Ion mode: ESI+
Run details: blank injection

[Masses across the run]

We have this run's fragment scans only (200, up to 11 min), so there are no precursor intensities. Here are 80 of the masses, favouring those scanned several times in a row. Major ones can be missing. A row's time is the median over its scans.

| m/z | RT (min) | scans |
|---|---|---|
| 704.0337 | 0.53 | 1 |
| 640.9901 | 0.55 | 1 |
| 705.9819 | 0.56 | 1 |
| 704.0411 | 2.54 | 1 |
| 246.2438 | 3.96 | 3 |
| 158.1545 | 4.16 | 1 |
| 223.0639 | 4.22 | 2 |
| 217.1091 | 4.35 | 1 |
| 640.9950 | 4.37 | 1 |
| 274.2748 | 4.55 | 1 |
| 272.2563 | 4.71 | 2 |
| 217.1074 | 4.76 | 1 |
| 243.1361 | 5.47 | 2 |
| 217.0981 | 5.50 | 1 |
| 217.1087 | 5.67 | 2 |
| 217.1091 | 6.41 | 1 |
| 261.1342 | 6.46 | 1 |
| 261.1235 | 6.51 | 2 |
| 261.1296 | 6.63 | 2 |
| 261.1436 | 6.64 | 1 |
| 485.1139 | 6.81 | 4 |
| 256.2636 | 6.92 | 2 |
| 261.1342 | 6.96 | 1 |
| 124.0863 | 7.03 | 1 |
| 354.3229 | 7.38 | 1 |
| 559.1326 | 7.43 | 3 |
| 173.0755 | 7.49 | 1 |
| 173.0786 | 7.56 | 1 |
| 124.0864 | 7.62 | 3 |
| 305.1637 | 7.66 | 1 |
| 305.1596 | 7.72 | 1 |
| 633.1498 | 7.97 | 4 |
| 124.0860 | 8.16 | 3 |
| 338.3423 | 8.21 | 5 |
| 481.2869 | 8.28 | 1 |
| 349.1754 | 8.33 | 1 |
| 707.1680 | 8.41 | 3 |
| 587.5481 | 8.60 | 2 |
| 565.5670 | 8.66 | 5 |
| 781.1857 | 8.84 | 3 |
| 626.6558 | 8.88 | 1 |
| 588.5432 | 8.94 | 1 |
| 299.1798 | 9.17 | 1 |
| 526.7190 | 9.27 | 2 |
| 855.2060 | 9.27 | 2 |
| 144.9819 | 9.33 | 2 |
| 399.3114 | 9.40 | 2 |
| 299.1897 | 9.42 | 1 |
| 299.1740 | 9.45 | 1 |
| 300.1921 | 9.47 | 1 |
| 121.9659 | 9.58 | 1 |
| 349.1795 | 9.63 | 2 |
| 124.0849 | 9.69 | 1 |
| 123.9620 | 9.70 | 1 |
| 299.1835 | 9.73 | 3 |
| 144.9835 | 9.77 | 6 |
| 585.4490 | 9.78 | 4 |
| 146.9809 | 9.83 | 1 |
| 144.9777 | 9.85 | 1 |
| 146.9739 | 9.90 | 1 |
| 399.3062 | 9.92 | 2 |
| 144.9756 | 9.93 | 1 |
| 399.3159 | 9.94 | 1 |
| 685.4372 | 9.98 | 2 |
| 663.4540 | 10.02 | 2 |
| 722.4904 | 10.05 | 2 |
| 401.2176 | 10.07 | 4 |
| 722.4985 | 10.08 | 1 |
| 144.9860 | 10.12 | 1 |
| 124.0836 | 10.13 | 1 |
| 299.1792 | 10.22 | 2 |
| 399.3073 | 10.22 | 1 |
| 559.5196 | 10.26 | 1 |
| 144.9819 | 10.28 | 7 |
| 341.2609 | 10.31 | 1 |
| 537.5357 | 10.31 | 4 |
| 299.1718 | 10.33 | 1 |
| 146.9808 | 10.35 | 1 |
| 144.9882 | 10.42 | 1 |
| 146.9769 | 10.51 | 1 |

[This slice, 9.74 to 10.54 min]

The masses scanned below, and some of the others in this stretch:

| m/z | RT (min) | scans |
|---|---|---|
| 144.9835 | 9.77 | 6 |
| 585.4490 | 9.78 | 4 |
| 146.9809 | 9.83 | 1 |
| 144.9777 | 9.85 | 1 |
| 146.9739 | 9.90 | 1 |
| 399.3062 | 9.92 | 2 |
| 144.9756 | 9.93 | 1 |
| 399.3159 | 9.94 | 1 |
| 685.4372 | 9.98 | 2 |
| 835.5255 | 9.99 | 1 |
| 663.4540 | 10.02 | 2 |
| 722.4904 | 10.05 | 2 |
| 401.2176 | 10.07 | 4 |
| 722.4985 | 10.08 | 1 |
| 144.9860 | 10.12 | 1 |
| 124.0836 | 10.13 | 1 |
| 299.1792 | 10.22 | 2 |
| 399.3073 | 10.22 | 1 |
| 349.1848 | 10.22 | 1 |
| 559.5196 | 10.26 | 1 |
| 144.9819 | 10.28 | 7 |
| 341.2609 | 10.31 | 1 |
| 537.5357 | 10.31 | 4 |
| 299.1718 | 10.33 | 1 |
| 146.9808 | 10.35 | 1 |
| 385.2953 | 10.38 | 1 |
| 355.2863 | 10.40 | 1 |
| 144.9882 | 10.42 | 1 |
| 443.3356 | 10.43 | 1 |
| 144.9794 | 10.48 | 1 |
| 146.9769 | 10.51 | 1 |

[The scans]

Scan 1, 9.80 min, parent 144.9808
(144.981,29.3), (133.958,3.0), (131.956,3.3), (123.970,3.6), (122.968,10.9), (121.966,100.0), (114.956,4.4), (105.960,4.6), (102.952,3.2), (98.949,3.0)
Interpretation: Likely inorganic or metal-containing ion. Confidence 0.80.

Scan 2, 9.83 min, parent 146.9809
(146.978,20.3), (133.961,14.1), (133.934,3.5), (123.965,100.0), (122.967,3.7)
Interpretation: Likely inorganic or metal-containing ion. Confidence 0.80.

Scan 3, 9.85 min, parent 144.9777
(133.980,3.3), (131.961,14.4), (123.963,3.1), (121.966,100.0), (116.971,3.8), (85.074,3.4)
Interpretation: Likely inorganic or metal-containing ion. This scan alone may not settle the call. Confidence 0.78.

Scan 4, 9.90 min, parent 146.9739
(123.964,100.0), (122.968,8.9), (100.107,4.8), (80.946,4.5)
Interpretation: Likely inorganic or metal-containing ion. Confidence 0.80.

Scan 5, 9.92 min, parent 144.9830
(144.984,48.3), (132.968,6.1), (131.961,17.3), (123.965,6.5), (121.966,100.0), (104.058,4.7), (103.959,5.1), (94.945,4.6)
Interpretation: Likely inorganic or metal-containing ion. Confidence 0.80.

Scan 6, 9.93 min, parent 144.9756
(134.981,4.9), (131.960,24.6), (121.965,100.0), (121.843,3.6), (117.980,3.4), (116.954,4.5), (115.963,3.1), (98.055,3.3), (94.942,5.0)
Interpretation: Likely inorganic or metal-containing ion. This scan alone may not settle the call. Confidence 0.61.

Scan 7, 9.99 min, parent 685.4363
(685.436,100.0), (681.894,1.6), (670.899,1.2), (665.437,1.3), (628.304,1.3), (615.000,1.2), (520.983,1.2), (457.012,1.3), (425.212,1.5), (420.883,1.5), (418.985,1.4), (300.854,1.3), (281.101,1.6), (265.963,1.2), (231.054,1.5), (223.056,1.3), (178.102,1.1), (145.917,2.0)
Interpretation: Ion formula C42H63NaO4P+; adduct and structure open. Another ion of the same compound would help confirm this.

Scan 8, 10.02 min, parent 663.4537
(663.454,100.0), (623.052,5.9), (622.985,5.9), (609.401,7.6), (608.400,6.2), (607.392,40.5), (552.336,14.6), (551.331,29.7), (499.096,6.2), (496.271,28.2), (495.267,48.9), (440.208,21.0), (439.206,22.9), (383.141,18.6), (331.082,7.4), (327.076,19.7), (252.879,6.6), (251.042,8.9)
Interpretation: [M+H]+ of C42H63O4P, probably Tris(2,4-di-tert-butylphenyl)phosphate, CC(C)(C)c1ccc(OP(=O)(Oc2ccc(C(C)(C)C)cc2C(C)(C)C)Oc2ccc(C(C)(C)C)cc2C(C)(C)C)c(C(C)(C)C)c1. Confidence 0.78. Class: Organic phosphoric acids and derivatives.
Candidates for C42H63O4P [M+H]+, with the chance of each: Tris(2,4-di-tert-butylphenyl)phosphate, CC(C)(C)c1ccc(OP(=O)(Oc2ccc(C(C)(C)C)cc2C(C)(C)C)Oc2ccc(C(C)(C)C)cc2C(C)(C)C)c(C(C)(C)C)c1, p=0.78 | other, p=0.22
Peak formulas, by exact mass: m/z 383.141 C22H24O4P+ | m/z 495.267 C30H40O4P+ | m/z 496.271 C30H41O4P+• | m/z 607.392 C38H56O4P+ (loss of C4H8) | m/z 608.400 C38H57O4P+• | m/z 663.454 precursor

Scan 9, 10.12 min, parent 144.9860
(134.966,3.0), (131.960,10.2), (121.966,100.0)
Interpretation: Best ion formula, uncertain: C5H2N2NaS+. Some main peaks are unassigned, so the spectrum may be mixed.

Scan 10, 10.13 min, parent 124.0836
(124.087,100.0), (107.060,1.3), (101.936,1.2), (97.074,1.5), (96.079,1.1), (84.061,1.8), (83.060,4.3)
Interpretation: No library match. Formula: undetermined.

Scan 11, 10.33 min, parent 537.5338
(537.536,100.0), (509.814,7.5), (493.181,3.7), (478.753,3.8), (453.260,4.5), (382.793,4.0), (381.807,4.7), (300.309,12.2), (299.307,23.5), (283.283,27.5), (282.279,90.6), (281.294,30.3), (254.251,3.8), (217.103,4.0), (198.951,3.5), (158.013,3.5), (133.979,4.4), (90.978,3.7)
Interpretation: Ion C34H69N2O2+, likely [M+H]+ of C34H68N2O2; structure open. This scan alone may not settle the call. Confidence 0.76.
Candidates for C34H68N2O2 [M+H]+, with the chance of each: N-[2-(hexadecanoylamino)ethyl]hexadecanamide, CCCCCCCCCCCCCCCC(=O)NCCNC(=O)CCCCCCCCCCCCCCC, p=0.25 | 2-hexyl-N-[2-(2-hexyldecanoylamino)ethyl]decanamide, CCCCCCCCC(CCCCCC)C(=O)NCCNC(=O)C(CCCCCC)CCCCCCCC, p=0.05 | other, p=0.70
Peak formulas, by exact mass: m/z 281.294 C18H37N2+ | m/z 282.279 C18H36NO+ | m/z 537.536 precursor

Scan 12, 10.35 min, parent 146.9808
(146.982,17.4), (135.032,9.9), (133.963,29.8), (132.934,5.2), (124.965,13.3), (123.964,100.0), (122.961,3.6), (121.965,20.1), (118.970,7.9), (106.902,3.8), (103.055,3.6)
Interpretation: Likely inorganic or metal-containing ion. Confidence 0.80.

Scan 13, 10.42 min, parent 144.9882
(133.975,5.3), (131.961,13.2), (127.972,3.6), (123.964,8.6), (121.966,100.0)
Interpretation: Likely inorganic or metal-containing ion. Confidence 0.80.

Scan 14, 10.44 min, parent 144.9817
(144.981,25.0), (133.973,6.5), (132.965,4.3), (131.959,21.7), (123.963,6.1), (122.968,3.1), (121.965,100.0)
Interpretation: Likely inorganic or metal-containing ion. Confidence 0.80.

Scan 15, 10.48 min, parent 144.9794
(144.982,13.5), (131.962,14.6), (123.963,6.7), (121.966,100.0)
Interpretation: Likely inorganic or metal-containing ion. Confidence 0.80.

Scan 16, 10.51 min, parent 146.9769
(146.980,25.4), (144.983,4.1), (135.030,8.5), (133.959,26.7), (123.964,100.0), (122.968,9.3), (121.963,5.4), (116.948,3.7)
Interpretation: Likely inorganic or metal-containing ion. Confidence 0.80.

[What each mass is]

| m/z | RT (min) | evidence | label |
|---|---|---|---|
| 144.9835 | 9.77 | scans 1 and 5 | probably an inorganic or metal-containing ion |
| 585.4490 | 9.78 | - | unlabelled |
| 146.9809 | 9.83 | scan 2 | probably an inorganic or metal-containing ion |
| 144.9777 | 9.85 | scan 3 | probably an inorganic or metal-containing ion |
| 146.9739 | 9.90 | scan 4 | probably an inorganic or metal-containing ion |
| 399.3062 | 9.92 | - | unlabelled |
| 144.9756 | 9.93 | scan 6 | probably an inorganic or metal-containing ion |
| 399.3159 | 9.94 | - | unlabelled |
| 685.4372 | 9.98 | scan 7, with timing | probably [M+Na]+ of the molecule that gives 663.4540 (likely Tris(2,4-di-tert-butylphenyl)phosphate), usually a lab contaminant |
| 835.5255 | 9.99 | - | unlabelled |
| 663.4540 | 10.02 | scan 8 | likely Tris(2,4-di-tert-butylphenyl)phosphate, C42H63O4P [M+H]+, usually a lab contaminant |
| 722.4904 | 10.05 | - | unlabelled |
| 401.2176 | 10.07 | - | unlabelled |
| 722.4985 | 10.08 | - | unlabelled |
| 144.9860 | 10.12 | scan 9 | tentatively C5H2N2NaS+ (the spectrum may be mixed) |
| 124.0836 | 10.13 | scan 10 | unlabelled |
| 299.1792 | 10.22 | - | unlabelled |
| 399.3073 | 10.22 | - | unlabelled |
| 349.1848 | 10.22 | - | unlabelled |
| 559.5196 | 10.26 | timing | probably [M+Na]+ of the molecule that gives 537.5357 (C34H68N2O2) |
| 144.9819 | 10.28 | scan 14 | probably an inorganic or metal-containing ion |
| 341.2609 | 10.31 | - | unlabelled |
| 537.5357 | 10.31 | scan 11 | probably C34H68N2O2 [M+H]+ |
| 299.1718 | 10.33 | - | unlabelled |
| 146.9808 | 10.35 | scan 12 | probably an inorganic or metal-containing ion |
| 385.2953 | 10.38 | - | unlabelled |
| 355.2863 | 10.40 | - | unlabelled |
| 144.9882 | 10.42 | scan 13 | probably an inorganic or metal-containing ion |
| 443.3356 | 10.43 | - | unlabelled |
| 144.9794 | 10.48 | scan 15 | probably an inorganic or metal-containing ion |
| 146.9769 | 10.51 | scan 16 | probably an inorganic or metal-containing ion |

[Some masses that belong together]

- At 10.02 min, 2 masses probably come from one molecule, likely Tris(2,4-di-tert-butylphenyl)phosphate (C42H63O4P), usually a lab contaminant: 663.4540 [M+H]+ and 685.4372 [M+Na]+.
- At 10.31 min, 2 masses probably come from one molecule, C34H68N2O2: 537.5357 [M+H]+ and 559.5196 [M+Na]+.